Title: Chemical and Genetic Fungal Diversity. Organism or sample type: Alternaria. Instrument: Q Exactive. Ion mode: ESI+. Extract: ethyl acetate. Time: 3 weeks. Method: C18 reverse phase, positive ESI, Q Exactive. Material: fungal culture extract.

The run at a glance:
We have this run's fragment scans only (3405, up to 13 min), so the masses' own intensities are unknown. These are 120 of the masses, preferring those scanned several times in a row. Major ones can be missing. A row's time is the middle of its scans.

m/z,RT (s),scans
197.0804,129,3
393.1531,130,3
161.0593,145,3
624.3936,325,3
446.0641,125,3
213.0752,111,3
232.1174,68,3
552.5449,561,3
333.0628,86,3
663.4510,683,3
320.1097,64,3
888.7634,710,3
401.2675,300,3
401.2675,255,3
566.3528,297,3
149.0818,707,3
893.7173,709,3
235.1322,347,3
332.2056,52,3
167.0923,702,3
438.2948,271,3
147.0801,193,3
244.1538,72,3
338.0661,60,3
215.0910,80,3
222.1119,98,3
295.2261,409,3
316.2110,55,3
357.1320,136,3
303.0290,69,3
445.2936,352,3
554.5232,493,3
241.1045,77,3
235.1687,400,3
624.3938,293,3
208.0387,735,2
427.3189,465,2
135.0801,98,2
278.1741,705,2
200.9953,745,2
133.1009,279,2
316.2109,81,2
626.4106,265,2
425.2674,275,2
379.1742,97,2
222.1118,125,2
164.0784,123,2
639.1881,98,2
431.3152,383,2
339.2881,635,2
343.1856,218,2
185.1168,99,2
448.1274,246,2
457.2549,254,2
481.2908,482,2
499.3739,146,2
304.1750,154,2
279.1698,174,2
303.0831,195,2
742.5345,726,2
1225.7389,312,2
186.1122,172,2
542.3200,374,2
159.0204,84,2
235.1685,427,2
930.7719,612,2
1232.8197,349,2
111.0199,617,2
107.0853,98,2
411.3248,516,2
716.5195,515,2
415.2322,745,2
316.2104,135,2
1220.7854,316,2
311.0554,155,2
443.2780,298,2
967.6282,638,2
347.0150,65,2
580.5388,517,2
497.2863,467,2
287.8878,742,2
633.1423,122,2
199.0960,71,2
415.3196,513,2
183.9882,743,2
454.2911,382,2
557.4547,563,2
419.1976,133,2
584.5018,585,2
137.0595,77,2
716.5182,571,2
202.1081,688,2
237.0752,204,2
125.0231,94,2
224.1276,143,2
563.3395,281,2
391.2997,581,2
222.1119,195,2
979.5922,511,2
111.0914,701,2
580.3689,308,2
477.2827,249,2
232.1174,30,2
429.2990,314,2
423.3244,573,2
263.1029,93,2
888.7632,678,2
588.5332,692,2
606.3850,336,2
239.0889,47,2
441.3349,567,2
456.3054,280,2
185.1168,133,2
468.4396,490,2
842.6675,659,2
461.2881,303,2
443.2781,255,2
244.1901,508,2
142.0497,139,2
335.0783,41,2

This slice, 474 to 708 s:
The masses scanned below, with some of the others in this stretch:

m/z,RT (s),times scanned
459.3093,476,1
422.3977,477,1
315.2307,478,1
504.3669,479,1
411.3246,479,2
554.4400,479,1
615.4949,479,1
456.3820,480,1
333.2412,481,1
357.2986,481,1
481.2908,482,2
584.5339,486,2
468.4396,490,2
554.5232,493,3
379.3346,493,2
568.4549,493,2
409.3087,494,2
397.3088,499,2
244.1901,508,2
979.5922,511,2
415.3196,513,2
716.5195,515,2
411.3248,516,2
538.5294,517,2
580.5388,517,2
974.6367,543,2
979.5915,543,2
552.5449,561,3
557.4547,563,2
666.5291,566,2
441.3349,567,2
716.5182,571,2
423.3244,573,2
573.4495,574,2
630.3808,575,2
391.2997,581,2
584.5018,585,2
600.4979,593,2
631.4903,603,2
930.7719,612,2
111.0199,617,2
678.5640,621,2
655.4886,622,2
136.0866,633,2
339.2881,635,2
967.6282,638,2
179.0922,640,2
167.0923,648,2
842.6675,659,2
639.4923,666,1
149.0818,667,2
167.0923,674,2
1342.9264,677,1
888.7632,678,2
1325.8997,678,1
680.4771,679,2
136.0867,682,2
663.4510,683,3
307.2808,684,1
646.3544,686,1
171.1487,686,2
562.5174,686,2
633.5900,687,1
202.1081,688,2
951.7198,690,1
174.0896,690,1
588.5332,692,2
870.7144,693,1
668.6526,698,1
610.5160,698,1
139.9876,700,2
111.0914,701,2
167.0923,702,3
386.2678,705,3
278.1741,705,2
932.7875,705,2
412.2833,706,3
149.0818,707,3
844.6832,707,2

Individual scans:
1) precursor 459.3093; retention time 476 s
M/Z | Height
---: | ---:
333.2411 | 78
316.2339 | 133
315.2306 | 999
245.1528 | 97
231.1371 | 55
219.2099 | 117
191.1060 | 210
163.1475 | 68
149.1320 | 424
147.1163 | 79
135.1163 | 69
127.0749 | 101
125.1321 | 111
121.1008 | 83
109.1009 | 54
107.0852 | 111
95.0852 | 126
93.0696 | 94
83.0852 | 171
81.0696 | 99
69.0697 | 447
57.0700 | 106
Composition C28H43O5+; not identified further. Likely class: Prenol lipids.
Annotated peaks: 57.0700 C4H9+ | 69.0697 C5H9+ | 81.0696 C6H9+ | 83.0852 C6H11+ | 93.0696 C7H9+ | 95.0852 C7H11+ | 107.0852 C8H11+ | 109.1009 C8H13+ | 121.1008 C9H13+ | 125.1321 C9H17+ | 127.0749 C7H11O2+ | 135.1163 C10H15+ | 147.1163 C11H15+ | 149.1320 C11H17+ | 163.1475 C12H19+ | 191.1060 C12H15O2+ | 219.2099 C16H27+ | 231.1371 C15H19O2+ | 245.1528 C16H21O2+ | 315.2306 C21H31O2+ (loss of C7H12O3) | 333.2411 C21H33O3+ (loss of C7H10O2)

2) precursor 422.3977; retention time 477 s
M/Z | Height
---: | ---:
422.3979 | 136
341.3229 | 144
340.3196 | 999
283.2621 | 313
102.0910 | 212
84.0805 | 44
Composition C27H52NO2+; not identified further.
Annotated peaks: 84.0805 C5H10N+ | 102.0910 C5H12NO+ | 283.2621 C18H35O2+ (loss of C9H17N) | 340.3196 C21H42NO2+ (loss of C6H10) | 422.3979 precursor

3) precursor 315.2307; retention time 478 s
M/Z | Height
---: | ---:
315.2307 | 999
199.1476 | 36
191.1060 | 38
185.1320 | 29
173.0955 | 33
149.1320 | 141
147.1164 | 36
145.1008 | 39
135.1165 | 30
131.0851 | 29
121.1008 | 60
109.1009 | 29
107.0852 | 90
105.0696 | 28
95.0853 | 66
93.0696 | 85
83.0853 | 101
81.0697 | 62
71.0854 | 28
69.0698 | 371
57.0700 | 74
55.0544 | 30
Composition C21H31O2+; not identified further.
Annotated peaks: 55.0544 C4H7+ | 57.0700 C4H9+ | 69.0698 C5H9+ | 71.0854 C5H11+ | 81.0697 C6H9+ | 83.0853 C6H11+ | 93.0696 C7H9+ | 95.0853 C7H11+ | 105.0696 C8H9+ | 107.0852 C8H11+ | 109.1009 C8H13+ | 121.1008 C9H13+ (loss of C12H18O2) | 131.0851 C10H11+ (loss of C11H20O2) | 135.1165 C10H15+ (loss of C11H16O2) | 145.1008 C11H13+ (loss of C10H18O2) | 147.1164 C11H15+ (loss of C10H16O2) | 149.1320 C11H17+ (loss of C10H14O2) | 173.0955 C12H13O+ (loss of C9H18O) | 185.1320 C14H17+ (loss of C7H14O2) | 191.1060 C12H15O2+ (loss of C9H16) | 199.1476 C15H19+ (loss of C6H12O2) | 315.2307 precursor

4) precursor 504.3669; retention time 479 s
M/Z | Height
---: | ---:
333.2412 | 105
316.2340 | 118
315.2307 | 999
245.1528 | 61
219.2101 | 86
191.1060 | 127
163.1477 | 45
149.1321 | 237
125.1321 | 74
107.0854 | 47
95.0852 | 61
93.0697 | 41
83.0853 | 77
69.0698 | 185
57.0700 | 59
Composition C30H50NO5+; not identified further.
Annotated peaks: 57.0700 C4H9+ | 69.0698 C5H9+ | 83.0853 C6H11+ | 93.0697 C7H9+ | 95.0852 C7H11+ | 107.0854 C8H11+ | 125.1321 C9H17+ | 149.1321 C11H17+ | 163.1477 C12H19+ | 191.1060 C12H15O2+ | 219.2101 C16H27+ | 245.1528 C16H21O2+ | 315.2307 C21H31O2+ (loss of C9H19NO3) | 333.2412 C21H33O3+ (loss of C9H17NO2)

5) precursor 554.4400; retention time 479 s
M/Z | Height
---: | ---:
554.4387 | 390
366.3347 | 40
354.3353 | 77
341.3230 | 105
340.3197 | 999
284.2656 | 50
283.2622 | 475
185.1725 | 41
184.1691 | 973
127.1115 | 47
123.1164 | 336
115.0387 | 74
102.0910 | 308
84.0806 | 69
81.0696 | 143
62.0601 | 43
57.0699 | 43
Composition C32H60NO6+; not identified further. Likely class: Fatty Acyls.
Annotated peaks: 57.0699 C4H9+ | 62.0601 C2H8NO+ | 81.0696 C6H9+ | 84.0806 C5H10N+ | 102.0910 C5H12NO+ | 115.0387 C5H7O3+ | 123.1164 C9H15+ | 127.1115 C8H15O+ | 184.1691 C11H22NO+ | 283.2622 C18H35O2+ | 340.3197 C21H42NO2+ | 354.3353 C22H44NO2+ | 366.3347 C23H44NO2+ (loss of C9H16O4) | 554.4387 precursor

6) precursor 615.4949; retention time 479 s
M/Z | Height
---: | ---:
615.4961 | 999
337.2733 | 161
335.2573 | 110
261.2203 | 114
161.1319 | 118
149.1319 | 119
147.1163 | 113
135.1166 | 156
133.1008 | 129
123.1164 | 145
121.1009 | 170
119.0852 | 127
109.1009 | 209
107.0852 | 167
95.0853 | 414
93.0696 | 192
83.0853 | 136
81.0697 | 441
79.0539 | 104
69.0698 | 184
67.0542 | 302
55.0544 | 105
Ion C39H67O5+, likely [M+H]+ of C39H66O5; structure open. Likely class: Glycerolipids.
Annotated peaks: 55.0544 C4H7+ | 67.0542 C5H7+ | 69.0698 C5H9+ | 79.0539 C6H7+ | 81.0697 C6H9+ | 83.0853 C6H11+ | 93.0696 C7H9+ | 95.0853 C7H11+ | 107.0852 C8H11+ | 109.1009 C8H13+ | 119.0852 C9H11+ | 121.1009 C9H13+ | 123.1164 C9H15+ | 133.1008 C10H13+ | 135.1166 C10H15+ | 147.1163 C11H15+ | 149.1319 C11H17+ | 161.1319 C12H17+ | 261.2203 C18H29O+ | 335.2573 C21H35O3+ | 337.2733 C21H37O3+ | 615.4961 precursor

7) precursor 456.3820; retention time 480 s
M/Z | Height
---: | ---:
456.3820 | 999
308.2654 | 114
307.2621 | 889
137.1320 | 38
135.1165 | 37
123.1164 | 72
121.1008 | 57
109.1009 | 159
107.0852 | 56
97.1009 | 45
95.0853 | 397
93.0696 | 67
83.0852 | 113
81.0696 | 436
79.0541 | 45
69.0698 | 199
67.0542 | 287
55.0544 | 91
Ion formula probably C30H50NO2+.
Annotated peaks: 55.0544 C4H7+ | 67.0542 C5H7+ | 69.0698 C5H9+ | 79.0541 C6H7+ | 81.0696 C6H9+ | 83.0852 C6H11+ | 93.0696 C7H9+ | 95.0853 C7H11+ | 97.1009 C7H13+ | 107.0852 C8H11+ | 109.1009 C8H13+ | 121.1008 C9H13+ | 123.1164 C9H15+ | 135.1165 C10H15+ | 137.1320 C10H17+ | 307.2621 C20H35O2+ (loss of C10H15N) | 456.3820 precursor

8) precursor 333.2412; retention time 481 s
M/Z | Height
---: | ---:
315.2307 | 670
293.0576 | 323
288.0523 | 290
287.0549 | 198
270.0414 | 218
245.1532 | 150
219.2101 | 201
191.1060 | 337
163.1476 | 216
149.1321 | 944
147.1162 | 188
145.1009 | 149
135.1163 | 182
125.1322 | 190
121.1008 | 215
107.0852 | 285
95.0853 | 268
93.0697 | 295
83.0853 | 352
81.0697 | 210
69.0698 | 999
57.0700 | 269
Composition C21H33O3+; not identified further. Likely class: Prenol lipids.
Annotated peaks: 57.0700 C4H9+ | 69.0698 C5H9+ | 81.0697 C6H9+ | 83.0853 C6H11+ | 93.0697 C7H9+ | 95.0853 C7H11+ | 107.0852 C8H11+ | 121.1008 C9H13+ | 125.1322 C9H17+ | 135.1163 C10H15+ (loss of C11H18O3) | 145.1009 C11H13+ (loss of C10H20O3) | 147.1162 C11H15+ (loss of C10H18O3) | 149.1321 C11H17+ (loss of C10H16O3) | 163.1476 C12H19+ (loss of C9H14O3) | 191.1060 C12H15O2+ (loss of C9H18O) | 219.2101 C16H27+ (loss of C5H6O3) | 245.1532 C16H21O2+ (loss of C5H12O) | 315.2307 C21H31O2+ (loss of H2O)

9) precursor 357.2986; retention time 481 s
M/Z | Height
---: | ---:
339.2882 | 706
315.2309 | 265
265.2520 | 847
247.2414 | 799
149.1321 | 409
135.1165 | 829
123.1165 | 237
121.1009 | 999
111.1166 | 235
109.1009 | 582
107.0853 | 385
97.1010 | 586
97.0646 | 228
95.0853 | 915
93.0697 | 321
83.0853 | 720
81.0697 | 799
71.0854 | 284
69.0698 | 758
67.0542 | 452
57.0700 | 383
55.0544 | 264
[M+H]+ of MG 18:1, C21H40O4.
Annotated peaks: 55.0544 C4H7+ | 57.0700 C4H9+ | 67.0542 C5H7+ | 69.0698 C5H9+ | 71.0854 C5H11+ | 81.0697 C6H9+ | 83.0853 C6H11+ | 93.0697 C7H9+ | 95.0853 C7H11+ | 97.0646 C6H9O+ | 97.1010 C7H13+ | 107.0853 C8H11+ | 109.1009 C8H13+ | 111.1166 C8H15+ | 121.1009 C9H13+ | 123.1165 C9H15+ | 135.1165 C10H15+ | 149.1321 C11H17+ | 247.2414 C18H31+ | 265.2520 C18H33O+ (loss of C3H8O3) | 339.2882 C21H39O3+ (loss of H2O)

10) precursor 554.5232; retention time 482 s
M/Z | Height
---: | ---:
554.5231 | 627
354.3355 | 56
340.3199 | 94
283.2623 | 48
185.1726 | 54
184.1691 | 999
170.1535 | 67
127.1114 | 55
Ion formula probably C33H68N3O3+. Another ion of the same compound would help confirm this.
Annotated peaks: 127.1114 C8H15O+ | 170.1535 C10H20NO+ | 184.1691 C11H22NO+ | 283.2623 C18H35O2+ | 340.3199 C21H42NO2+ | 354.3355 C22H44NO2+ | 554.5231 precursor

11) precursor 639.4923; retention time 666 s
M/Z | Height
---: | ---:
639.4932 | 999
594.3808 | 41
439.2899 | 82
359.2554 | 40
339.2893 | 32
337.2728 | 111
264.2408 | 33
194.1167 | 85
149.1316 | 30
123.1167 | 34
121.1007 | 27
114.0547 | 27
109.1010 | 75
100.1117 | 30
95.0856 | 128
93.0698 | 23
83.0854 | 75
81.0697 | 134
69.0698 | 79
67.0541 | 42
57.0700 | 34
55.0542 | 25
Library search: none. Tentative formulas, best first: C36H67N2O7+, score 0.44. Small ions: 149.1316 C11H17+, 123.1167 C9H15+, 121.1007 C9H13+, 114.0547 C5H8NO2+, 109.1010 C8H13+, 100.1117 C6H14N+, 95.0856 C7H11+, 93.0698 C7H9+, 83.0854 C6H11+, 81.0697 C6H9+, 69.0698 C5H9+, 67.0541 C5H7+, 57.0700 C4H9+, 55.0542 C4H7+.

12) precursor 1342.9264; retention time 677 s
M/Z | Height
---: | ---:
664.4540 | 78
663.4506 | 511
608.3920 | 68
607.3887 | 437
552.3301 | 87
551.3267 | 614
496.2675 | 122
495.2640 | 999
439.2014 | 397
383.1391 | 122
Ion formula probably C84H130NO8P2+. Another ion of the same compound would help confirm this.

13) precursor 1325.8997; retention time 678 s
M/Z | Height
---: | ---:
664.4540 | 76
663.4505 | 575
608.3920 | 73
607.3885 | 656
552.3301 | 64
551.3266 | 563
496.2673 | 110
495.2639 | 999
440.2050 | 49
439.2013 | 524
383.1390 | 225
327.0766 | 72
Ion formula probably C84H127O8P2+. Another ion of the same compound would help confirm this.

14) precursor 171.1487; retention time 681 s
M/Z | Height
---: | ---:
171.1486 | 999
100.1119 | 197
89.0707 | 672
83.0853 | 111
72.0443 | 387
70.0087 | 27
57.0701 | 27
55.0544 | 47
Ion C9H19N2O+, likely [M+H]+ of C9H18N2O; structure open.
Ranked candidates for C9H18N2O [M+H]+: 3-Cyclohexyl-1,1-dimethylurea, CN(C)C(=O)NC1CCCCC1, p=0.27 | none of these, p=0.73
Annotated peaks: 55.0544 C4H7+ (loss of C5H12N2O) | 57.0701 C4H9+ (loss of C5H10N2O) | 72.0443 C3H6NO+ (loss of C6H13N) | 83.0853 C6H11+ (loss of C3H8N2O) | 89.0707 C3H9N2O+ (loss of C6H10) | 100.1119 C6H14N+ (loss of C3H5NO) | 171.1486 precursor

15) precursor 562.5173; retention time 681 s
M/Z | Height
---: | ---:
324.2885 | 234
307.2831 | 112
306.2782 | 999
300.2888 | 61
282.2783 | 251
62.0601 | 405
Ion C36H68NO3+, likely [M+H]+ of C36H67NO3; structure open.
Ranked candidates for C36H67NO3 [M+H]+: CCCCCC=CCC=CCCCCCCCC(=O)NCCOC(=O)CCCCCCCCCCCCCCC (in silico), p=0.15 | N-hexadecanoyl-N-(2-hydroxyethyl)octadeca-9,12-dienamide, CCCCCC=CCC=CCCCCCCCC(=O)N(CCO)C(=O)CCCCCCCCCCCCCCC, p=0.07 | 2-(hexadecanoylamino)ethyl (9Z,12Z)-octadeca-9,12-dienoate, CCCCCC=CCC=CCCCCCCCC(=O)OCCNC(=O)CCCCCCCCCCCCCCC, p=0.06 | none of these, p=0.72
Annotated peaks: 62.0601 C2H8NO+ | 282.2783 C18H36NO+ | 300.2888 C18H38NO2+ | 306.2782 C20H36NO+ | 324.2885 C20H38NO2+

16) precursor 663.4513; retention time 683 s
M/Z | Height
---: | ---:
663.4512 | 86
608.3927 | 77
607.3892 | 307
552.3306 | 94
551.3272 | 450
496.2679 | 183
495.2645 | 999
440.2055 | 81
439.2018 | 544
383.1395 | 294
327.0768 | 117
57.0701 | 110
C42H63O4P, seen as [M+H]+. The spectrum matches Tris(2,4-di-tert-butylphenyl)phosphate, CC(C)(C)c1ccc(OP(=O)(Oc2ccc(C(C)(C)C)cc2C(C)(C)C)Oc2ccc(C(C)(C)C)cc2C(C)(C)C)c(C(C)(C)C)c1 (MSI level 2).
Annotated peaks: 327.0768 C18H16O4P+ | 383.1395 C22H24O4P+ | 439.2018 C26H32O4P+ | 495.2645 C30H40O4P+ (loss of C12H24) | 551.3272 C34H48O4P+ (loss of C8H16) | 607.3892 C38H56O4P+ (loss of C4H8) | 663.4512 precursor

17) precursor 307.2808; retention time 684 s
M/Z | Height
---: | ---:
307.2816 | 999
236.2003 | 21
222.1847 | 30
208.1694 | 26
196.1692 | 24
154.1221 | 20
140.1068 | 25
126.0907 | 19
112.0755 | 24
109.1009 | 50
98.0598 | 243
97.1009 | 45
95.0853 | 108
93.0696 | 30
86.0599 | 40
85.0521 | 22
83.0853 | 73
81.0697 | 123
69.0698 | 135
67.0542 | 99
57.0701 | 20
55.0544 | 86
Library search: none. No confident formula. Small ions: 98.0598 C5H8NO+, 97.1009 C7H13+, 95.0853 C7H11+, 93.0696 C7H9+, 86.0599 C4H8NO+, 83.0853 C6H11+, 81.0697 C6H9+, 69.0698 C5H9+, 67.0542 C5H7+, 57.0701 C4H9+, 55.0544 C4H7+.

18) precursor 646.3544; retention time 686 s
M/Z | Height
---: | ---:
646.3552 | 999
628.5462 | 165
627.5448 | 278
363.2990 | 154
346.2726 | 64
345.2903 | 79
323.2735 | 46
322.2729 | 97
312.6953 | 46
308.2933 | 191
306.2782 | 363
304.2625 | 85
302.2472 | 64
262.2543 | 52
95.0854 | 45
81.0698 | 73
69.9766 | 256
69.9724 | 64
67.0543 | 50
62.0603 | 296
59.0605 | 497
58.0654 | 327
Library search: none. No confident formula. Small ions: 95.0854 C7H11+, 81.0698 C6H9+, 67.0543 C5H7+, 62.0603 C2H8NO+, 59.0605 C2H7N2+, 58.0654 C3H8N+.

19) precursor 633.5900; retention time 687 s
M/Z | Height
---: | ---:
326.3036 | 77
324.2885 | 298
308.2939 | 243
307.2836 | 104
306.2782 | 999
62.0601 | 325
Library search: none. Tentative formulas, best first: C40H77N2O3+, score 0.60. Top candidate: [M+H]+ of C40H76N2O3. Assuming C40H77N2O3+: fragments: 326.3036 C20H40NO2+, 324.2885 C20H38NO2+, 308.2939 C20H38NO+, 306.2782 C20H36NO+, 62.0601 C2H8NO+.

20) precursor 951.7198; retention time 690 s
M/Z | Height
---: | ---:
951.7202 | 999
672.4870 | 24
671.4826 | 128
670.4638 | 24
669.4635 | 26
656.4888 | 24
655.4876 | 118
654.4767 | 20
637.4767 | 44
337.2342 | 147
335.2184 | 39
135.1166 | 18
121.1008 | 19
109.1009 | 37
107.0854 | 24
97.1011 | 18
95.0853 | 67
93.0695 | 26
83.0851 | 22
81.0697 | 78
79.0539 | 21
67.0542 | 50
Ion formula probably C57H100NaO9+.
Annotated peaks: 67.0542 C5H7+ | 79.0539 C6H7+ | 81.0697 C6H9+ | 83.0851 C6H11+ | 93.0695 C7H9+ | 95.0853 C7H11+ | 97.1011 C7H13+ | 107.0854 C8H11+ | 109.1009 C8H13+ | 121.1008 C9H13+ | 135.1166 C10H15+ | 335.2184 C18H32NaO4+ | 337.2342 C18H34NaO4+ | 637.4767 C39H66NaO5+ | 655.4876 C39H68NaO6+ | 671.4826 C39H68NaO7+ | 951.7202 precursor

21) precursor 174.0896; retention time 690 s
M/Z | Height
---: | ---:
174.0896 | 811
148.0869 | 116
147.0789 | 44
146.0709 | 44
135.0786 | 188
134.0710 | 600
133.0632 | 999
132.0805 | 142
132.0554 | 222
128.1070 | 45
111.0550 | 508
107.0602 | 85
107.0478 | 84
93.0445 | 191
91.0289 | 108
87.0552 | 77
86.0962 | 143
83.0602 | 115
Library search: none. No confident formula. Small ions: 134.0710 C7H8N3+, 132.0805 C9H10N+, 132.0554 C7H6N3+, 107.0602 C6H7N2+, 86.0962 C5H12N+.

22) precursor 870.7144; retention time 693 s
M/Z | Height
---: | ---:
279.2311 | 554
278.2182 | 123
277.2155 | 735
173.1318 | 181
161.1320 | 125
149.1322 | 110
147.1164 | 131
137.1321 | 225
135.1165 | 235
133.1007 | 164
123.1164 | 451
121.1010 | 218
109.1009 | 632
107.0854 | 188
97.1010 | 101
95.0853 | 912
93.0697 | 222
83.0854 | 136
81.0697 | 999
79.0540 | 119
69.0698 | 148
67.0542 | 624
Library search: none. No confident formula. Small ions: 173.1318 C13H17+, 161.1320 C12H17+, 149.1322 C11H17+, 147.1164 C11H15+, 137.1321 C10H17+, 135.1165 C10H15+, 133.1007 C10H13+, 123.1164 C9H15+, 121.1010 C9H13+, 109.1009 C8H13+, 107.0854 C8H11+, 97.1010 C7H13+, 95.0853 C7H11+, 93.0697 C7H9+, 83.0854 C6H11+, 81.0697 C6H9+, 79.0540 C6H7+, 69.0698 C5H9+, 67.0542 C5H7+.

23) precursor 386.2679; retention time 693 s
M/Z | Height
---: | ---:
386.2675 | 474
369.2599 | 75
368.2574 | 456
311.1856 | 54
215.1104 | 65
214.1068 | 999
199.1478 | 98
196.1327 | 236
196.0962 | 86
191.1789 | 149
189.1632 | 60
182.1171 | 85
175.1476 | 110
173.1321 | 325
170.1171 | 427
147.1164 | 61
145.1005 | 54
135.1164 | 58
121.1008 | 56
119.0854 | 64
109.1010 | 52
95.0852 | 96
Ion C24H36NO3+, likely [M+H]+ of C24H35NO3; structure open.
Annotated peaks: 95.0852 C7H11+ | 109.1010 C8H13+ | 119.0854 C9H11+ | 121.1008 C9H13+ | 135.1164 C10H15+ | 145.1005 C11H13+ | 147.1164 C11H15+ | 170.1171 C9H16NO2+ | 173.1321 C13H17+ | 175.1476 C13H19+ | 182.1171 C10H16NO2+ | 189.1632 C14H21+ (loss of C10H15NO3) | 191.1789 C14H23+ (loss of C10H13NO3) | 196.0962 C10H14NO3+ (loss of C14H22) | 196.1327 C11H18NO2+ (loss of C13H18O) | 199.1478 C15H19+ (loss of C9H17NO3) | 368.2574 C24H34NO2+ (loss of H2O) | 386.2675 precursor

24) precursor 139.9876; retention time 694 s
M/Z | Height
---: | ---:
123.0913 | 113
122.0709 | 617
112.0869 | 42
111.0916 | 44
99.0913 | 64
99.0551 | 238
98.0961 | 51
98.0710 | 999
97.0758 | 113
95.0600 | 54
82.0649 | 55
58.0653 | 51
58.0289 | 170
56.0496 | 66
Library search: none. No confident formula.

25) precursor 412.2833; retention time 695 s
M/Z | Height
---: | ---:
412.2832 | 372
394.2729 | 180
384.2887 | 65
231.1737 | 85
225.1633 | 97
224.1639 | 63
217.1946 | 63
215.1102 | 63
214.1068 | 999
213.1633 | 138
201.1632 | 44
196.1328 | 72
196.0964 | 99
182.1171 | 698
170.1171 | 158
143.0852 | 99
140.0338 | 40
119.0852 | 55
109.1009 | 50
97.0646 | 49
Composition C26H38NO3+; not identified further. Likely class: Prenol lipids.
Annotated peaks: 97.0646 C6H9O+ | 109.1009 C8H13+ | 119.0852 C9H11+ | 140.0338 C6H6NO3+ | 143.0852 C11H11+ | 170.1171 C9H16NO2+ | 182.1171 C10H16NO2+ | 196.0964 C10H14NO3+ | 196.1328 C11H18NO2+ | 201.1632 C15H21+ | 213.1633 C16H21+ (loss of C10H17NO3) | 217.1946 C16H25+ (loss of C10H13NO3) | 224.1639 C13H22NO2+ (loss of C13H16O) | 225.1633 C17H21+ (loss of C9H17NO3) | 231.1737 C16H23O+ (loss of C10H15NO2) | 384.2887 C25H38NO2+ (loss of CO) | 394.2729 C26H36NO2+ (loss of H2O) | 412.2832 precursor

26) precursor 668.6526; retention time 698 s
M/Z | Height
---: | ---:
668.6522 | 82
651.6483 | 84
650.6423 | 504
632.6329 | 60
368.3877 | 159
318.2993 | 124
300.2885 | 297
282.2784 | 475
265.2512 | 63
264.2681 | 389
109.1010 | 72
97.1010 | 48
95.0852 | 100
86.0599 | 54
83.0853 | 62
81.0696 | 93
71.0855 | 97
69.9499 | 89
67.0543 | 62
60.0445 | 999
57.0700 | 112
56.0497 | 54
Likely the lipid Cer 42:0;O3 (C42H85NO4, [M+H]+).
Annotated peaks: 56.0497 C3H6N+ | 57.0700 C4H9+ | 60.0445 C2H6NO+ | 67.0543 C5H7+ | 71.0855 C5H11+ | 81.0696 C6H9+ | 83.0853 C6H11+ | 86.0599 C4H8NO+ | 95.0852 C7H11+ | 97.1010 C7H13+ | 109.1010 C8H13+ | 264.2681 C18H34N+ | 265.2512 C18H33O+ | 282.2784 C18H36NO+ | 300.2885 C18H38NO2+ | 318.2993 C18H40NO3+ | 368.3877 C24H50NO+ | 632.6329 C42H82NO2+ (loss of 2 H2O) | 650.6423 C42H84NO3+ (loss of H2O) | 668.6522 precursor

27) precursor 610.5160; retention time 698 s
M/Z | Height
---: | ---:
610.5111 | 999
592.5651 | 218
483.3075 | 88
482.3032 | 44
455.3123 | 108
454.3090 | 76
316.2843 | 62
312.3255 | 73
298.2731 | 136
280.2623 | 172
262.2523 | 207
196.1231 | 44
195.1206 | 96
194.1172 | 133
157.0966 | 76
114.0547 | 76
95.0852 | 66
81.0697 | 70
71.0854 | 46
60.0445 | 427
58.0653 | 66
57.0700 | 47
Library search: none. No confident formula. Small ions: 157.0966 C7H13N2O2+, 114.0547 C5H8NO2+, 95.0852 C7H11+, 81.0697 C6H9+, 71.0854 C5H11+, 60.0445 C2H6NO+, 58.0653 C3H8N+, 57.0700 C4H9+.

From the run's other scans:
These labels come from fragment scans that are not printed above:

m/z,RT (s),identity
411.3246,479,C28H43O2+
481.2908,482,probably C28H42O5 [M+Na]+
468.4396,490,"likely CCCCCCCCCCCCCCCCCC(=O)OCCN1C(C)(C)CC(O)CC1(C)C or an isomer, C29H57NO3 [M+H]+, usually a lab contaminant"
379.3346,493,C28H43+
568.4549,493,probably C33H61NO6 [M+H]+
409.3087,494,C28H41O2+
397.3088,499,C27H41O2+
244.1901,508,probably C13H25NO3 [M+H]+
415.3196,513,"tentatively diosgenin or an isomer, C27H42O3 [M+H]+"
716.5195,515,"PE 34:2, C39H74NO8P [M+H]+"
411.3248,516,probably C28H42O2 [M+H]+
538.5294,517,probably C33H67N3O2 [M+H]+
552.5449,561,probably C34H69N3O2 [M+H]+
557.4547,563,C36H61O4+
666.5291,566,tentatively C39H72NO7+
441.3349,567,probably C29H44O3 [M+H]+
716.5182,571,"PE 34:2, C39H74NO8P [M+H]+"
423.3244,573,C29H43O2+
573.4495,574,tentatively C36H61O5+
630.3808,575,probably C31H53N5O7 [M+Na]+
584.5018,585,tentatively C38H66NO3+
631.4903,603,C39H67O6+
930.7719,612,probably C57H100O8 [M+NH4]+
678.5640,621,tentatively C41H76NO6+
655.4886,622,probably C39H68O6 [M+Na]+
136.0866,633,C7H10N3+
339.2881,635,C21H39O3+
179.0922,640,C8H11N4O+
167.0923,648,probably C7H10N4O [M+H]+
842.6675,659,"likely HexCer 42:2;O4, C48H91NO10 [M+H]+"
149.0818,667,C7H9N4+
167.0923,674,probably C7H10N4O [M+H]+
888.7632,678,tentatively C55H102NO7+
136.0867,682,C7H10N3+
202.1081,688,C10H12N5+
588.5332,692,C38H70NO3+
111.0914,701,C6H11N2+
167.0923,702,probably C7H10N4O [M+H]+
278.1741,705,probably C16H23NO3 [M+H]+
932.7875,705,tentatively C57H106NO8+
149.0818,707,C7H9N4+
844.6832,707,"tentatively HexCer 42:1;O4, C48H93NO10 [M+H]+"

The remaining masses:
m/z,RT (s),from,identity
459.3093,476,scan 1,C28H43O5+
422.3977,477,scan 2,C27H52NO2+
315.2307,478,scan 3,C21H31O2+
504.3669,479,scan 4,C30H50NO5+
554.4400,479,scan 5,C32H60NO6+
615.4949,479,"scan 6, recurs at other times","probably C39H66O5 [M+H]+ (perhaps background, or a peak's tail)"
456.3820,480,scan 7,tentatively C30H50NO2+
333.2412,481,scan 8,C21H33O3+
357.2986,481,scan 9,"MG 18:1, C21H40O4 [M+H]+"
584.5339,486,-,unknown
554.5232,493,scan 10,tentatively C33H68N3O3+
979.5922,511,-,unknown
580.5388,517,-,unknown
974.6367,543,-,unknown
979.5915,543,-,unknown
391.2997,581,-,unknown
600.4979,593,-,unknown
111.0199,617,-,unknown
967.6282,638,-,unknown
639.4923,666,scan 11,unknown
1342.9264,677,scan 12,tentatively C84H130NO8P2+
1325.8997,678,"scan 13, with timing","probably [2M+H]+ of the molecule that gives 663.4510 (putatively Tris(2,4-di-tert-butylphenyl)phosphate), usually a lab contaminant"
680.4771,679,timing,"probably [M+NH4]+ of the molecule that gives 663.4510 (putatively Tris(2,4-di-tert-butylphenyl)phosphate), usually a lab contaminant"
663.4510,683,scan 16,"putatively Tris(2,4-di-tert-butylphenyl)phosphate, C42H63O4P [M+H]+, usually a lab contaminant"
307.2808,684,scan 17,unknown
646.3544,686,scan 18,unknown
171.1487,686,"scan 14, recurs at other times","probably C9H18N2O [M+H]+ (perhaps background, or a peak's tail)"
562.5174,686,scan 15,probably C36H67NO3 [M+H]+
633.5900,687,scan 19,unknown
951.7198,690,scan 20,tentatively C57H100NaO9+
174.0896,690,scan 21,unknown
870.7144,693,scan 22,unknown
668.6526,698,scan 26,"likely Cer 42:0;O3, C42H85NO4 [M+H]+"
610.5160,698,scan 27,unknown
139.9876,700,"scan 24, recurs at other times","unknown (perhaps background, or a peak's tail)"
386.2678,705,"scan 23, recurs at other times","probably C24H35NO3 [M+H]+ (perhaps background, or a peak's tail)"
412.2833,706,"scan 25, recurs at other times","C26H38NO3+ (perhaps background, or a peak's tail)"

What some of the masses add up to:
- At 683 s, 3 masses probably come from one molecule, putatively Tris(2,4-di-tert-butylphenyl)phosphate (C42H63O4P), usually a lab contaminant: 663.4510 [M+H]+, 680.4771 [M+NH4]+ and 1325.8997 [2M+H]+.